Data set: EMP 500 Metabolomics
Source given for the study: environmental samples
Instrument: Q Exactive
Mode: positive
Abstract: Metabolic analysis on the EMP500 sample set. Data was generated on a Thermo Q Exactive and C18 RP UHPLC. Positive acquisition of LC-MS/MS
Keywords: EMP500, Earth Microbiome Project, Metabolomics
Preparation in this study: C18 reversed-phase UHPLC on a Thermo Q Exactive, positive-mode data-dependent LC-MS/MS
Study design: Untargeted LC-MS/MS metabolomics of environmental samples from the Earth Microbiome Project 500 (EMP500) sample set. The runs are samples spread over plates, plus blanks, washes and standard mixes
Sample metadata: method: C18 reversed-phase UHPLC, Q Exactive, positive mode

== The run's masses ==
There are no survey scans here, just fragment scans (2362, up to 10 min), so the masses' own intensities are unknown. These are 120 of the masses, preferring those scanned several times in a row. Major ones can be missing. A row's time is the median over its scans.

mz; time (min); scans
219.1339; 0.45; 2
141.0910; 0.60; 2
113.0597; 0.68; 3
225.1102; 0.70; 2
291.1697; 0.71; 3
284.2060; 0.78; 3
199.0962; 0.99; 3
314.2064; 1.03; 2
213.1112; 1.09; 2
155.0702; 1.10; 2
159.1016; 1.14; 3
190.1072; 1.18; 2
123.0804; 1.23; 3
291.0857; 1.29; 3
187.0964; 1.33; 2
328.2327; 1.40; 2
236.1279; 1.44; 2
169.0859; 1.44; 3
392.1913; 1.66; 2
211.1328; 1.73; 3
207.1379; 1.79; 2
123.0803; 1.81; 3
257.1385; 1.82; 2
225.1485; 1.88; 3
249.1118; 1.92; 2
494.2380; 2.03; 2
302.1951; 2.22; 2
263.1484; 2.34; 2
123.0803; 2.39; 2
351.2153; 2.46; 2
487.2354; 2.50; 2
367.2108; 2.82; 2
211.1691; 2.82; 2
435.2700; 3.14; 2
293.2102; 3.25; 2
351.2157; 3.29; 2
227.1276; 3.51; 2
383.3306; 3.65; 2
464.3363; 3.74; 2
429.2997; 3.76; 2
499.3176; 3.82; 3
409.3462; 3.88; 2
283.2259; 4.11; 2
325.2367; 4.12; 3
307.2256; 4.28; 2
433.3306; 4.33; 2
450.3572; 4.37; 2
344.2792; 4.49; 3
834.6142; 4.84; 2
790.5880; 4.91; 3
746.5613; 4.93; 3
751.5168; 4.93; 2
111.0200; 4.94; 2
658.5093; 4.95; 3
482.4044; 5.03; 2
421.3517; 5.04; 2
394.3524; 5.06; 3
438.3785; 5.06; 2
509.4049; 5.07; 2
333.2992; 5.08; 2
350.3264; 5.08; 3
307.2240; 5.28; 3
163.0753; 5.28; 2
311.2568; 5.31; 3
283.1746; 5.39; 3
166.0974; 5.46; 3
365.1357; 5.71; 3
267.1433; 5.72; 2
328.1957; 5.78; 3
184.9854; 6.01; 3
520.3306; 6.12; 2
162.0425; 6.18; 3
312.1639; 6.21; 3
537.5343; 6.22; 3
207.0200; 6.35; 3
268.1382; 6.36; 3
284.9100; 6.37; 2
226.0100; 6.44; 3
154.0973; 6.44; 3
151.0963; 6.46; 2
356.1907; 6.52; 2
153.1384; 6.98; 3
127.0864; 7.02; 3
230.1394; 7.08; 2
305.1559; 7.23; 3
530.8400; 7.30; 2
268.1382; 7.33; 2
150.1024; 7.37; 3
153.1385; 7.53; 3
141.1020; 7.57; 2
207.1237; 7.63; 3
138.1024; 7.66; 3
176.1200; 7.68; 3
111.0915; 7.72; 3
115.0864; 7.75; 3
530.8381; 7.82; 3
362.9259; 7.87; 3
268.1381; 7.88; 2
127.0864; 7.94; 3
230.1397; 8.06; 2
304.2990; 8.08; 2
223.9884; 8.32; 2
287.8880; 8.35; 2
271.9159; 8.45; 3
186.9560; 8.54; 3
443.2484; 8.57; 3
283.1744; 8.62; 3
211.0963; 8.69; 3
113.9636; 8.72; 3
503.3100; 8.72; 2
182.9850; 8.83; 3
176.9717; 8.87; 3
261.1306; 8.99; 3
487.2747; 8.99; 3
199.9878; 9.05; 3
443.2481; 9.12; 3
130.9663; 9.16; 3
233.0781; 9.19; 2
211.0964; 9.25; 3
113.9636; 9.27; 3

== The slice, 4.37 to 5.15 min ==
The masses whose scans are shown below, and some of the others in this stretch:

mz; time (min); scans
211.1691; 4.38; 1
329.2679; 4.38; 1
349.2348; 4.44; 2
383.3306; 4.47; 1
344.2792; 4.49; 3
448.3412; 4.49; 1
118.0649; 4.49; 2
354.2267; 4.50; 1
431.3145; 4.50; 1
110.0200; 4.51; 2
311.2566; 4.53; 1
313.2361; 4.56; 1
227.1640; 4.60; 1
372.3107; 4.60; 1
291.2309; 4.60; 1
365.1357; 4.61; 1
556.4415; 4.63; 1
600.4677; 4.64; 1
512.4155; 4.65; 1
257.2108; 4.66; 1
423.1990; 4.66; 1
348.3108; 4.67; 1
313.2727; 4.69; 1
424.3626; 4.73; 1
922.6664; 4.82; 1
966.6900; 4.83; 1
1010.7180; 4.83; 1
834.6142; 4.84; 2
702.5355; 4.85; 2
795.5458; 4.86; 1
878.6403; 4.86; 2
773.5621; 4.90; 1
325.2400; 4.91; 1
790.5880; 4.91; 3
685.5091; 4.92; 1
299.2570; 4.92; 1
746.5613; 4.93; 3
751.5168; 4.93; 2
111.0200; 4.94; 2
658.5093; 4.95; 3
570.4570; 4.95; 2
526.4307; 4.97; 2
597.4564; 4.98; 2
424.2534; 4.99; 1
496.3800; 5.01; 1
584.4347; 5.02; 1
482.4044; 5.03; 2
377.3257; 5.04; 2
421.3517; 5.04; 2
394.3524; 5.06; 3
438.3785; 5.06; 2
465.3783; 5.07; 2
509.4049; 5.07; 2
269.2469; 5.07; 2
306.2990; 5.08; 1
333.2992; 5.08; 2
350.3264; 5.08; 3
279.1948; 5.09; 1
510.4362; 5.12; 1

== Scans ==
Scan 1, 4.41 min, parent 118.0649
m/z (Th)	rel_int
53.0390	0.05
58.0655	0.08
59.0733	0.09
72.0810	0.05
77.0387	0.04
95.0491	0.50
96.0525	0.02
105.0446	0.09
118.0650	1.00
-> Best ion formula, uncertain: C8H8N+.

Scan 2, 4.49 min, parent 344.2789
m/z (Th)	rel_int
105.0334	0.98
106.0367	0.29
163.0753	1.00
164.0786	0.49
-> Ion C19H38NO4+, likely [M+NH4]+ of C19H34O4; structure open. This scan alone may not settle the call. Estimated probability 0.77.
Fragment ions:
105.0334 C7H5O+
163.0753 C10H11O2+

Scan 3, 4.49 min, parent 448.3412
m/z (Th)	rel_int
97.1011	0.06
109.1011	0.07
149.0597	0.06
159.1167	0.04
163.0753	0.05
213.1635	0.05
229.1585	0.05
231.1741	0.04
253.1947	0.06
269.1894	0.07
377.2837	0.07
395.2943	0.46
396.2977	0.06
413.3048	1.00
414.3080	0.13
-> Tentatively CC(CCCC(C)C1CCC2C3C(O)CC4=CC(=O)CCC4(C)C3CCC12C)C(=O)O or a related isomer (C27H42O4, [M+NH4]+). Estimated probability 0.57. Class: Steroids and steroid derivatives.
Fragment ions:
97.1011 C7H13+
109.1011 C8H13+
149.0597 C9H9O2+
159.1167 C12H15+
163.0753 C10H11O2+
213.1635 C16H21+
229.1585 C16H21O+
231.1741 C16H23O+
377.2837 C27H37O+
395.2943 C27H39O2+ (2 H2O + NH3 lost)
413.3048 C27H41O3+ (H2O + NH3 lost)
Chance of each structure for C27H42O4 [M+NH4]+:
CC(CCCC(C)C1CCC2C3C(O)CC4=CC(=O)CCC4(C)C3CCC12C)C(=O)O 27%
something else 73%

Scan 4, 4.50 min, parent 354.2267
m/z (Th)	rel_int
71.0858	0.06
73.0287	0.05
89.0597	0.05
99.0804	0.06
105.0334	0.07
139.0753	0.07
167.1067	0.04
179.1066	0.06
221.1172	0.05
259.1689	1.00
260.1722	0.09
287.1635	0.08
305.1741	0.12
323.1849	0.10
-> The ion is C19H32NO5+. Estimated probability 1.00.
Fragment ions:
71.0858 C5H11+
73.0287 C3H5O2+
99.0804 C6H11O+
105.0334 C7H5O+
139.0753 C8H11O2+
167.1067 C10H15O2+
179.1066 C11H15O2+
221.1172 C13H17O3+
259.1689 C17H23O2+
287.1635 C18H23O3+
305.1741 C18H25O4+
323.1849 C18H27O5+ (CH5N lost)

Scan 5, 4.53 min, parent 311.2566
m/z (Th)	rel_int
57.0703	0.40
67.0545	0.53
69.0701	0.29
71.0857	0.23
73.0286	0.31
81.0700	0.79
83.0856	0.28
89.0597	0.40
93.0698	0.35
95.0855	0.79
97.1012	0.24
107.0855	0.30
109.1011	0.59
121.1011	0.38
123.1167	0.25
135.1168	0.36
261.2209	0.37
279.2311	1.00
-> Likely the lipid FA 18:2;O methyl ester (C19H34O3, [M+H]+). Estimated probability 0.75.
Fragment ions:
57.0703 C4H9+
67.0545 C5H7+
69.0701 C5H9+
71.0857 C5H11+
73.0286 C3H5O2+
81.0700 C6H9+
83.0856 C6H11+
93.0698 C7H9+
95.0855 C7H11+
97.1012 C7H13+
107.0855 C8H11+
109.1011 C8H13+
121.1011 C9H13+
123.1167 C9H15+
135.1168 C10H15+
261.2209 C18H29O+
279.2311 C18H31O2+ (CH4O lost)

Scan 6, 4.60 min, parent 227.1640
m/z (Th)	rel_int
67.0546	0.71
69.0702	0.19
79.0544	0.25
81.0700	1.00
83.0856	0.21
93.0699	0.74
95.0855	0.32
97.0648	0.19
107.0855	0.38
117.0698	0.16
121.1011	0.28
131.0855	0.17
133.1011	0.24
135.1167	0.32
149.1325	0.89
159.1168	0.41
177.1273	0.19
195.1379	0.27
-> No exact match. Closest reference: FA 18:3;O ([M+H]+ 295.2268), shifted by -68.0626 (-C5H8). That gives C13H22O3 ([M+H]+). The link is tentative.
Fragment ions:
67.0546 C5H7+
69.0702 C5H9+
79.0544 C6H7+
81.0700 C6H9+
83.0856 C6H11+
93.0699 C7H9+
95.0855 C7H11+
97.0648 C6H9O+
107.0855 C8H11+
117.0698 C9H9+
121.1011 C9H13+
131.0855 C10H11+
133.1011 C10H13+
135.1167 C10H15+ (C3H8O3 lost)
149.1325 C11H17+ (C2H6O3 lost)
159.1168 C12H15+

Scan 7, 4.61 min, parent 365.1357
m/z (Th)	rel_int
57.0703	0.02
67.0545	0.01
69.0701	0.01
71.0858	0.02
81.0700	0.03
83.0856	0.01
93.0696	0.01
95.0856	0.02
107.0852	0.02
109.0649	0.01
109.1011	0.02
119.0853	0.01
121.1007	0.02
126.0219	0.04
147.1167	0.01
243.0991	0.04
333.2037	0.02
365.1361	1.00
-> Best ion formula, uncertain: C20H22NaO5+. Estimated probability 0.82.
Fragment ions:
57.0703 C4H9+
67.0545 C5H7+
69.0701 C5H9+
71.0858 C5H11+
81.0700 C6H9+
83.0856 C6H11+
93.0696 C7H9+
95.0856 C7H11+
107.0852 C8H11+
109.0649 C7H9O+
109.1011 C8H13+
119.0853 C9H11+
121.1007 C9H13+
147.1167 C11H15+
243.0991 C13H16NaO3+
365.1361 C20H22NaO5+ (precursor)

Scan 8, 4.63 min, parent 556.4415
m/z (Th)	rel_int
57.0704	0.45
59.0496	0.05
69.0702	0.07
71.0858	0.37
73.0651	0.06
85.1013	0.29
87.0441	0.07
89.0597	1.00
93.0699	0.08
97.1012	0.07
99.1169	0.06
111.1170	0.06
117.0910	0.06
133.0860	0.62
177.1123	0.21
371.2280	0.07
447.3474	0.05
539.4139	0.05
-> [M+NH4]+ of C28H58O9; probably Octaethylene glycol monododecyl ether, CCCCCCCCCCCCOCCOCCOCCOCCOCCOCCOCCOCCO or a near isomer. Estimated probability 0.73. Class: Organooxygen compounds.
Fragment ions:
57.0704 C4H9+
59.0496 C3H7O+
69.0702 C5H9+
71.0858 C5H11+
73.0651 C4H9O+
85.1013 C6H13+
87.0441 C4H7O2+
89.0597 C4H9O2+
93.0699 C7H9+
97.1012 C7H13+
99.1169 C7H15+
111.1170 C8H15+
117.0910 C6H13O2+
133.0860 C6H13O3+
177.1123 C8H17O4+
371.2280 C16H35O9+
539.4139 C28H59O9+ (NH3 lost)

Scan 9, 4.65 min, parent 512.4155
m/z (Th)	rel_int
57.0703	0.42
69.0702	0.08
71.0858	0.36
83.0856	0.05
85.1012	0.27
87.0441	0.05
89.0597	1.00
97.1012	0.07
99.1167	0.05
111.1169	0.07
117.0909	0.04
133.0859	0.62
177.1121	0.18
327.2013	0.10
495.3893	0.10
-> Tentatively Dodecylheptaglycol, CCCCCCCCCCCCOCCOCCOCCOCCOCCOCCOCCO or a related isomer (C26H54O8, [M+NH4]+). Estimated probability 0.54. Class: Organooxygen compounds.
Fragment ions:
57.0703 C4H9+
69.0702 C5H9+
71.0858 C5H11+
83.0856 C6H11+
85.1012 C6H13+
87.0441 C4H7O2+
89.0597 C4H9O2+
97.1012 C7H13+
99.1167 C7H15+
111.1169 C8H15+
117.0909 C6H13O2+
133.0859 C6H13O3+
177.1121 C8H17O4+
327.2013 C14H31O8+
495.3893 C26H55O8+ (NH3 lost)

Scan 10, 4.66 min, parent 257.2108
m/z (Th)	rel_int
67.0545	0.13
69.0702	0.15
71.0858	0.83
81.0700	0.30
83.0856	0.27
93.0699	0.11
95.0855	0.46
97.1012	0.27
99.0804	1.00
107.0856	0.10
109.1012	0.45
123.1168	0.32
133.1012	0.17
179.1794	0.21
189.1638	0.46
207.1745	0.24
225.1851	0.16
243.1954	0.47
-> The ion is C15H29O3+. Estimated probability 1.00.
Fragment ions:
67.0545 C5H7+
69.0702 C5H9+
71.0858 C5H11+
81.0700 C6H9+
83.0856 C6H11+
93.0699 C7H9+
95.0855 C7H11+
97.1012 C7H13+
99.0804 C6H11O+
107.0856 C8H11+
109.1012 C8H13+
123.1168 C9H15+
133.1012 C10H13+
179.1794 C13H23+ (C2H6O3 lost)
189.1638 C14H21+
207.1745 C14H23O+
225.1851 C14H25O2+ (CH4O lost)
243.1954 C14H27O3+ (CH2 lost)

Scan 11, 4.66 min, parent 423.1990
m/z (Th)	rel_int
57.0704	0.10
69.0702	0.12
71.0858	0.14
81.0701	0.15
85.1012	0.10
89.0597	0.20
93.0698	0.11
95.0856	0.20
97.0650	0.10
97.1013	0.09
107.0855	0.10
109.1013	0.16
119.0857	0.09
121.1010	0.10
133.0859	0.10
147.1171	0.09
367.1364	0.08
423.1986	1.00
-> Best ion formula, uncertain: C20H32NaO8+. Estimated probability 0.63.
Fragment ions:
57.0704 C4H9+
69.0702 C5H9+
71.0858 C5H11+
81.0701 C6H9+
85.1012 C6H13+
89.0597 C4H9O2+
93.0698 C7H9+
95.0856 C7H11+
97.0650 C6H9O+
97.1013 C7H13+
107.0855 C8H11+
109.1013 C8H13+
119.0857 C9H11+
121.1010 C9H13+
133.0859 C6H13O3+
147.1171 C11H15+
367.1364 C16H24NaO8+ (C4H8 lost)
423.1986 C20H32NaO8+ (precursor)

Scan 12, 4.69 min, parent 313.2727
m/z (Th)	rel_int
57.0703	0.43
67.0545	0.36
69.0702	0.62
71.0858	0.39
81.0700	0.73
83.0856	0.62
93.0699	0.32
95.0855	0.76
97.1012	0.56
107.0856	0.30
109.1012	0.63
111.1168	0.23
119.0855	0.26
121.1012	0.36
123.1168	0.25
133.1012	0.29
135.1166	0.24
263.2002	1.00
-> The ion is C19H37O3+. Estimated probability 1.00.
Fragment ions:
57.0703 C4H9+
67.0545 C5H7+
69.0702 C5H9+
71.0858 C5H11+
81.0700 C6H9+
83.0856 C6H11+
93.0699 C7H9+
95.0855 C7H11+
97.1012 C7H13+
107.0856 C8H11+
109.1012 C8H13+
111.1168 C8H15+
119.0855 C9H11+
121.1012 C9H13+
123.1168 C9H15+
133.1012 C10H13+
135.1166 C10H15+

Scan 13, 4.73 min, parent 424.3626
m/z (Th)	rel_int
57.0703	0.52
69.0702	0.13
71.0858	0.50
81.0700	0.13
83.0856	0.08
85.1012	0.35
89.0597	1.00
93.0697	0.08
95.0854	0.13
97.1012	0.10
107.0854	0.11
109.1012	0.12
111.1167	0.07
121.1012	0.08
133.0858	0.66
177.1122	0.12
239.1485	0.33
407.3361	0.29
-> Tentatively Laureth-5, CCCCCCCCCCCCOCCOCCOCCOCCOCCO or a related isomer (C22H46O6, [M+NH4]+). Estimated probability 0.66. Class: Organooxygen compounds.
Fragment ions:
57.0703 C4H9+
69.0702 C5H9+
71.0858 C5H11+
81.0700 C6H9+
83.0856 C6H11+
85.1012 C6H13+
93.0697 C7H9+
95.0854 C7H11+
97.1012 C7H13+
107.0854 C8H11+
109.1012 C8H13+
111.1167 C8H15+
121.1012 C9H13+
239.1485 C10H23O6+
407.3361 C22H47O6+ (NH3 lost)

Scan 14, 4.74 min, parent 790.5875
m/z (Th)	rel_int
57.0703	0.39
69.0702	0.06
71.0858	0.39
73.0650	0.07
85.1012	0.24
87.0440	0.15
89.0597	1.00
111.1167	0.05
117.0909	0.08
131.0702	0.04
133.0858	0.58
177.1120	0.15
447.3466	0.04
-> Ion C39H84NO14+, likely [M+NH4]+ of C39H80O14; structure open. Estimated probability 0.90. Class: Organooxygen compounds.
Fragment ions:
57.0703 C4H9+
69.0702 C5H9+
71.0858 C5H11+
73.0650 C4H9O+
85.1012 C6H13+
87.0440 C4H7O2+
89.0597 C4H9O2+
111.1167 C8H15+
117.0909 C6H13O2+
131.0702 C6H11O3+
133.0858 C6H13O3+
177.1120 C8H17O4+
Chance of each structure for C39H80O14 [M+NH4]+:
CCCCCCCCCCCCCOCCOCCOCCOCCOCCOCCOCCOCCOCCOCCOCCOCCOCCO 26%
CC(C)CCCCCCCCCCOCCOCCOCCOCCOCCOCCOCCOCCOCCOCCOCCOCCOCCO 5%
something else 69%

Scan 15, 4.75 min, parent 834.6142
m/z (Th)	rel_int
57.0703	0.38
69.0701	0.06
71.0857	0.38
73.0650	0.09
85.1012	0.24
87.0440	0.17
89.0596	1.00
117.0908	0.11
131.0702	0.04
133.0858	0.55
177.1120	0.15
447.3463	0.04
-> Ion C41H88NO15+, likely [M+NH4]+ of C41H84O15; structure open. Estimated probability 0.83. Class: Organooxygen compounds.
Fragment ions:
57.0703 C4H9+
69.0701 C5H9+
71.0857 C5H11+
73.0650 C4H9O+
85.1012 C6H13+
87.0440 C4H7O2+
89.0596 C4H9O2+
117.0908 C6H13O2+
131.0702 C6H11O3+
133.0858 C6H13O3+
177.1120 C8H17O4+
447.3463 C28H47O4+
Chance of each structure for C41H84O15 [M+NH4]+:
CCCCCCCCCCCCCOCCOCCOCCOCCOCCOCCOCCOCCOCCOCCOCCOCCOCCOCCO 28%
CC(C)CCCCCCCCCCOCCOCCOCCOCCOCCOCCOCCOCCOCCOCCOCCOCCOCCOCCO 6%
something else 66%

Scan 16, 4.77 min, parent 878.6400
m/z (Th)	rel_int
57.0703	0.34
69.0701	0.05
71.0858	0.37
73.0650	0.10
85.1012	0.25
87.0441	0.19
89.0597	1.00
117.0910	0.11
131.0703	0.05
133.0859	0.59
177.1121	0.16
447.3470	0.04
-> Tentatively CCCCCCCCCCCCCOCCOCCOCCOCCOCCOCCOCCOCCOCCOCCOCCOCCOCCOCCOCCO or a related isomer (C43H88O16, [M+NH4]+). Estimated probability 0.51. Class: Organooxygen compounds.
Fragment ions:
57.0703 C4H9+
69.0701 C5H9+
71.0858 C5H11+
73.0650 C4H9O+
85.1012 C6H13+
87.0441 C4H7O2+
89.0597 C4H9O2+
117.0910 C6H13O2+
131.0703 C6H11O3+
133.0859 C6H13O3+
177.1121 C8H17O4+
447.3470 C28H47O4+
Chance of each structure for C43H88O16 [M+NH4]+:
CCCCCCCCCCCCCOCCOCCOCCOCCOCCOCCOCCOCCOCCOCCOCCOCCOCCOCCOCCO 28%
CC(C)CCCCCCCCCCOCCOCCOCCOCCOCCOCCOCCOCCOCCOCCOCCOCCOCCOCCOCCO 7%
something else 65%

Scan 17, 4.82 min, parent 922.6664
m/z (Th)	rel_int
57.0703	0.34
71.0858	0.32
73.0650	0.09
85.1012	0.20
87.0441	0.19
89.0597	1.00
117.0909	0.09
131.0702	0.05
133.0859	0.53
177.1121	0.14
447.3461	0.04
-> Tentatively CCCCCCCCCCCCCOCCOCCOCCOCCOCCOCCOCCOCCOCCOCCOCCOCCOCCOCCOCCOCCO or a related isomer (C45H92O17, [M+NH4]+). Estimated probability 0.51.
Fragment ions:
57.0703 C4H9+
71.0858 C5H11+
73.0650 C4H9O+
85.1012 C6H13+
87.0441 C4H7O2+
89.0597 C4H9O2+
117.0909 C6H13O2+
131.0702 C6H11O3+
133.0859 C6H13O3+
177.1121 C8H17O4+
447.3461 C28H47O4+
Chance of each structure for C45H92O17 [M+NH4]+:
CCCCCCCCCCCCCOCCOCCOCCOCCOCCOCCOCCOCCOCCOCCOCCOCCOCCOCCOCCOCCO 33%
CC(C)CCCCCCCCCCOCCOCCOCCOCCOCCOCCOCCOCCOCCOCCOCCOCCOCCOCCOCCOCCO 9%
something else 58%

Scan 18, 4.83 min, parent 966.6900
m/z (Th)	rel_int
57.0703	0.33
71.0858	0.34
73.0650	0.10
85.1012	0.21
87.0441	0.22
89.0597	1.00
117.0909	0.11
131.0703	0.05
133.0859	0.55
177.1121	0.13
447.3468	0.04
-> Tentatively CCCCCCCCCCCCCOCCOCCOCCOCCOCCOCCOCCOCCOCCOCCOCCOCCOCCOCCOCCOCCOCCO or a related isomer (C47H96O18, [M+NH4]+). Estimated probability 0.51.
Fragment ions:
57.0703 C4H9+
71.0858 C5H11+
73.0650 C4H9O+
85.1012 C6H13+
87.0441 C4H7O2+
89.0597 C4H9O2+
117.0909 C6H13O2+
131.0703 C6H11O3+
133.0859 C6H13O3+
177.1121 C8H17O4+
447.3468 C28H47O4+
Chance of each structure for C47H96O18 [M+NH4]+:
CCCCCCCCCCCCCOCCOCCOCCOCCOCCOCCOCCOCCOCCOCCOCCOCCOCCOCCOCCOCCOCCO 28%
CC(C)CCCCCCCCCCOCCOCCOCCOCCOCCOCCOCCOCCOCCOCCOCCOCCOCCOCCOCCOCCOCCO 15%
something else 57%

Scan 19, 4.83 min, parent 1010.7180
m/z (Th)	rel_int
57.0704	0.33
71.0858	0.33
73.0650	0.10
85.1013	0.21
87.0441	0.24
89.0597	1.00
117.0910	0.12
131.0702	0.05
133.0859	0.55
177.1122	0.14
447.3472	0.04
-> Ion C49H104NO19+, likely [M+NH4]+ of C49H100O19; structure open. Estimated probability 0.84.
Fragment ions:
57.0704 C4H9+
71.0858 C5H11+
73.0650 C4H9O+
85.1013 C6H13+
87.0441 C4H7O2+
89.0597 C4H9O2+
117.0910 C6H13O2+
131.0702 C6H11O3+
133.0859 C6H13O3+
177.1122 C8H17O4+
447.3472 C28H47O4+
Chance of each structure for C49H100O19 [M+NH4]+:
CCCCCCCCCCCCCOCCOCCOCCOCCOCCOCCOCCOCCOCCOCCOCCOCCOCCOCCOCCOCCOCCOCCO 18%
CC(C)CCCCCCCCCCOCCOCCOCCOCCOCCOCCOCCOCCOCCOCCOCCOCCOCCOCCOCCOCCOCCOCCO 5%
something else 77%

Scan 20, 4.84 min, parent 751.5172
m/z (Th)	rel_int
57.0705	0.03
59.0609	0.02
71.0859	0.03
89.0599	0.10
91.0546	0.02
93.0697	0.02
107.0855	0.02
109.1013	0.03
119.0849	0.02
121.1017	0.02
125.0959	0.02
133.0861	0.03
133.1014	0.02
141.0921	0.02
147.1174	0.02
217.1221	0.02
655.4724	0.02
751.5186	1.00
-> Ion C37H76NaO13+, likely [M+Na]+ of C37H76O13; structure open. Estimated probability 0.82. Class: Organooxygen compounds. This ion alone may not settle the call.
Fragment ions:
57.0705 C4H9+
71.0859 C5H11+
89.0599 C4H9O2+
91.0546 C7H7+
93.0697 C7H9+
107.0855 C8H11+
109.1013 C8H13+
119.0849 C9H11+
121.1017 C9H13+
125.0959 C8H13O+
133.0861 C6H13O3+
133.1014 C10H13+
147.1174 C11H15+
217.1221 C14H17O2+
751.5186 C37H76NaO13+ (precursor)

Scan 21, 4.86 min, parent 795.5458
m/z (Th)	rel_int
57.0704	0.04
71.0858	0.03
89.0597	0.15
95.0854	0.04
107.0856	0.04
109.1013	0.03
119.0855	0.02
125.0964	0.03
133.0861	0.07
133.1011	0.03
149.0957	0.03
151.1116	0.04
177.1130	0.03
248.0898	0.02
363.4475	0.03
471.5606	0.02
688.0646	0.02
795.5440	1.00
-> Appears at about the same time as scan 14, and the two masses fit one molecule, C39H80O14, as [M+NH4]+ there and [M+Na]+ here. So this ion is probably C39H80NaO14+.
Fragment ions:
57.0704 C4H9+
71.0858 C5H11+
89.0597 C4H9O2+
95.0854 C7H11+
107.0856 C8H11+
109.1013 C8H13+
119.0855 C9H11+
125.0964 C8H13O+
133.0861 C6H13O3+
133.1011 C10H13+
149.0957 C10H13O+
151.1116 C10H15O+
177.1130 C8H17O4+
795.5440 C39H80NaO14+ (precursor)

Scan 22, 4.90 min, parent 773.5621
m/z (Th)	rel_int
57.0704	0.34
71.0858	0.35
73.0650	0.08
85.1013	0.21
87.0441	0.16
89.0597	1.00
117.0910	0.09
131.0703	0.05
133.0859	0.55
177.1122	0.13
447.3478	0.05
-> Elutes with scan 14, and the two masses fit one molecule, C39H80O14, as [M+NH4]+ there and [M+H]+ here. So this ion is probably C39H81O14+.
Fragment ions:
57.0704 C4H9+
71.0858 C5H11+
73.0650 C4H9O+
85.1013 C6H13+
87.0441 C4H7O2+
89.0597 C4H9O2+
117.0910 C6H13O2+
131.0703 C6H11O3+
133.0859 C6H13O3+
177.1122 C8H17O4+
Chance of each structure for C39H80O14 [M+H]+:
CCCCCCCCCCCCCOCCOCCOCCOCCOCCOCCOCCOCCOCCOCCOCCOCCOCCO 29%
CC(C)CCCCCCCCCCOCCOCCOCCOCCOCCOCCOCCOCCOCCOCCOCCOCCOCCO 4%
something else 67%

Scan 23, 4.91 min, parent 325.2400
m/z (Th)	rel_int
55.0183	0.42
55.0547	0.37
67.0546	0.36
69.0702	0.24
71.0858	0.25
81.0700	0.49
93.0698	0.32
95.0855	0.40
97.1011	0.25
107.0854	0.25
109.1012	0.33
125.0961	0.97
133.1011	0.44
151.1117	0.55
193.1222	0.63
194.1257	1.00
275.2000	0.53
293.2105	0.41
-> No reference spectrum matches. Formula: undetermined. Small ions: 133.1011 C10H13+, 125.0961 C8H13O+, 109.1012 C8H13+, 107.0854 C8H11+, 97.1011 C7H13+, 95.0855 C7H11+, 93.0698 C7H9+, 81.0700 C6H9+, 71.0858 C5H11+, 69.0702 C5H9+, 67.0546 C5H7+, 55.0547 C4H7+, 55.0183 C3H3O+.

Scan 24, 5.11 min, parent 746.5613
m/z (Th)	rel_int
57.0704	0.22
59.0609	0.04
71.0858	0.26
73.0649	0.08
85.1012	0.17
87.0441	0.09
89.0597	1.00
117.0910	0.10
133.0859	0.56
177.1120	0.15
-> This mass peaks at the same time as that of scan 20, and together they fit one molecule, C37H76O13, as [M+Na]+ there and [M+NH4]+ here. That would make the ion C37H80NO13+.
Fragment ions:
57.0704 C4H9+
71.0858 C5H11+
73.0649 C4H9O+
85.1012 C6H13+
87.0441 C4H7O2+
89.0597 C4H9O2+
117.0910 C6H13O2+
133.0859 C6H13O3+
177.1120 C8H17O4+

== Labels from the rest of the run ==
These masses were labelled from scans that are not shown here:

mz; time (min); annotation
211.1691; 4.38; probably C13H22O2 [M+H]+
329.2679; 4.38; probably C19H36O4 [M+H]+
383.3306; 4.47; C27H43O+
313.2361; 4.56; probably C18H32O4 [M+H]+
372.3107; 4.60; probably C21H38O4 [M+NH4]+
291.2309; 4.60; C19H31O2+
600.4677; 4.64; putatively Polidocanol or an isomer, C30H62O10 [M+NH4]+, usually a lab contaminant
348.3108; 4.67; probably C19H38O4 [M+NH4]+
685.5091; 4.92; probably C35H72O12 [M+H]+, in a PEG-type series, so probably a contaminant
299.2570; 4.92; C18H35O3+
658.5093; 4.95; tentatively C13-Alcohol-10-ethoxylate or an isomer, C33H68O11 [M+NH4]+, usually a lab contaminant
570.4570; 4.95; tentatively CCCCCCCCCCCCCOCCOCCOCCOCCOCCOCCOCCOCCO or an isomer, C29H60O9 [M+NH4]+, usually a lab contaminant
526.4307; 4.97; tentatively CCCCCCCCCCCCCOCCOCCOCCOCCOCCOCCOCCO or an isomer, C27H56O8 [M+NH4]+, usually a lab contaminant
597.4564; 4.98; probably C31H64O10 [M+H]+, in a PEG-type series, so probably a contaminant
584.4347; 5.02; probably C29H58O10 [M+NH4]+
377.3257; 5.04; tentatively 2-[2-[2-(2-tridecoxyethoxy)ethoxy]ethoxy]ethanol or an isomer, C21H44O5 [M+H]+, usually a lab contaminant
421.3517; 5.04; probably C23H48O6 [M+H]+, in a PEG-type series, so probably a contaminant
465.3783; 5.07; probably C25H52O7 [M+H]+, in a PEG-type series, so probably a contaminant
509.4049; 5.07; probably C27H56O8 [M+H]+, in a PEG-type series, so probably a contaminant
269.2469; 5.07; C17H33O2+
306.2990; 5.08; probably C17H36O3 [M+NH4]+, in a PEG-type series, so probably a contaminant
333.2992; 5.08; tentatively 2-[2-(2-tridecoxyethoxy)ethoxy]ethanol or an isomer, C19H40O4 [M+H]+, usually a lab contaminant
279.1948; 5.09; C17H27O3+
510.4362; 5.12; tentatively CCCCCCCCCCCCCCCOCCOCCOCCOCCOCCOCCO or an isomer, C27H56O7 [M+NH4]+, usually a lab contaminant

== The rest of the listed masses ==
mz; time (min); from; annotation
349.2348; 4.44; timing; probably [M+Na]+ of the molecule that gives 344.2792 (C19H34O4)
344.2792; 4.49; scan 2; probably C19H34O4 [M+NH4]+
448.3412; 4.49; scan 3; tentatively CC(CCCC(C)C1CCC2C3C(O)CC4=CC(=O)CCC4(C)C3CCC12C)C(=O)O or an isomer, C27H42O4 [M+NH4]+
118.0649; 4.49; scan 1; tentatively C8H8N+
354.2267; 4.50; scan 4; C19H32NO5+
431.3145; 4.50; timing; probably [M+H]+ of the molecule that gives 448.3412 (C27H42O4)
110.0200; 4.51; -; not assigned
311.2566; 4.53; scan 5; likely FA 18:2;O methyl ester, C19H34O3 [M+H]+
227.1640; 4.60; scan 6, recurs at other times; probably C13H22O3 [M+H]+ (perhaps background, or a peak's tail)
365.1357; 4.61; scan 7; tentatively C20H22NaO5+
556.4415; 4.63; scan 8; likely Octaethylene glycol monododecyl ether or an isomer, C28H58O9 [M+NH4]+, usually a lab contaminant
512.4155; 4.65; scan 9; tentatively Dodecylheptaglycol or an isomer, C26H54O8 [M+NH4]+, usually a lab contaminant
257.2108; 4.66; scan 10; C15H29O3+
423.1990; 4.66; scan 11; tentatively C20H32NaO8+
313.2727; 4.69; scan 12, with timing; probably [M+H-H2O]+ of the molecule that gives 348.3108 (C19H38O4)
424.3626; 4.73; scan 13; tentatively Laureth-5 or an isomer, C22H46O6 [M+NH4]+, usually a lab contaminant
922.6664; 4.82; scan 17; tentatively CCCCCCCCCCCCCOCCOCCOCCOCCOCCOCCOCCOCCOCCOCCOCCOCCOCCOCCOCCOCCO or an isomer, C45H92O17 [M+NH4]+, usually a lab contaminant
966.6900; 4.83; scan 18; tentatively CCCCCCCCCCCCCOCCOCCOCCOCCOCCOCCOCCOCCOCCOCCOCCOCCOCCOCCOCCOCCOCCO or an isomer, C47H96O18 [M+NH4]+, usually a lab contaminant
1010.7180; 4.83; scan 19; probably C49H100O19 [M+NH4]+, in a PEG-type series, so probably a contaminant
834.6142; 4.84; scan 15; probably C41H84O15 [M+NH4]+, in a PEG-type series, so probably a contaminant
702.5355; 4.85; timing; probably [M+NH4]+ of the molecule that gives 685.5091 (C35H72O12), in a PEG-type series, so probably a contaminant
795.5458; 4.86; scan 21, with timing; probably [M+Na]+ of the molecule that gives 773.5621 (C39H80O14), in a PEG-type series, so probably a contaminant
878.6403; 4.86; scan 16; tentatively CCCCCCCCCCCCCOCCOCCOCCOCCOCCOCCOCCOCCOCCOCCOCCOCCOCCOCCOCCO or an isomer, C43H88O16 [M+NH4]+, usually a lab contaminant
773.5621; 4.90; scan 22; probably C39H80O14 [M+H]+, in a PEG-type series, so probably a contaminant
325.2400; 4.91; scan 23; not assigned
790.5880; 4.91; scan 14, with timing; probably [M+NH4]+ of the molecule that gives 773.5621 (C39H80O14), in a PEG-type series, so probably a contaminant
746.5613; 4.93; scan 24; probably C37H76O13 [M+NH4]+, in a PEG-type series, so probably a contaminant
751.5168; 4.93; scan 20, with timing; probably [M+Na]+ of the molecule that gives 746.5613 (C37H76O13), in a PEG-type series, so probably a contaminant
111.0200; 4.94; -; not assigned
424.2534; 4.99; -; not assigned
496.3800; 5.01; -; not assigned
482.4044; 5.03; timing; probably [M+NH4]+ of the molecule that gives 465.3783 (C25H52O7), in a PEG-type series, so probably a contaminant
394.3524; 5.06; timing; probably [M+NH4]+ of the molecule that gives 377.3257 (C21H44O5), usually a lab contaminant
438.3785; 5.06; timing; probably [M+NH4]+ of the molecule that gives 421.3517 (C23H48O6), in a PEG-type series, so probably a contaminant
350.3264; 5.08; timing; probably [M+NH4]+ of the molecule that gives 333.2992 (tentatively 2-[2-(2-tridecoxyethoxy)ethoxy]ethanol or an isomer), usually a lab contaminant

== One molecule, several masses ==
- At 4.49 min, 2 masses probably come from one molecule, C19H34O4: 344.2792 [M+NH4]+ and 349.2348 [M+Na]+.
- At 4.49 min, 2 masses probably come from one molecule, tentatively CC(CCCC(C)C1CCC2C3C(O)CC4=CC(=O)CCC4(C)C3CCC12C)C(=O)O or an isomer (C27H42O4): 448.3412 [M+NH4]+ and 431.3145 [M+H]+.
- At 4.67 min, 2 masses probably come from one molecule, C19H38O4: 348.3108 [M+NH4]+ and 313.2727 [M+H-H2O]+.
- At 4.90 min, 3 masses probably come from one molecule, C39H80O14, in a PEG-type series, so probably a contaminant: 773.5621 [M+H]+, 795.5458 [M+Na]+ and 790.5880 [M+NH4]+.
- At 4.92 min, 2 masses probably come from one molecule, C35H72O12, in a PEG-type series, so probably a contaminant: 685.5091 [M+H]+ and 702.5355 [M+NH4]+.
- At 4.93 min, 2 masses probably come from one molecule, C37H76O13, in a PEG-type series, so probably a contaminant: 746.5613 [M+NH4]+ and 751.5168 [M+Na]+.
- At 5.04 min, 2 masses probably come from one molecule, tentatively 2-[2-[2-(2-tridecoxyethoxy)ethoxy]ethoxy]ethanol or an isomer (C21H44O5), usually a lab contaminant: 377.3257 [M+H]+ and 394.3524 [M+NH4]+.
- At 5.04 min, 2 masses probably come from one molecule, C23H48O6, in a PEG-type series, so probably a contaminant: 421.3517 [M+H]+ and 438.3785 [M+NH4]+.
- At 5.07 min, 2 masses probably come from one molecule, C25H52O7, in a PEG-type series, so probably a contaminant: 465.3783 [M+H]+ and 482.4044 [M+NH4]+.
- At 5.08 min, 2 masses probably come from one molecule, tentatively 2-[2-(2-tridecoxyethoxy)ethoxy]ethanol or an isomer (C19H40O4), usually a lab contaminant: 333.2992 [M+H]+ and 350.3264 [M+NH4]+.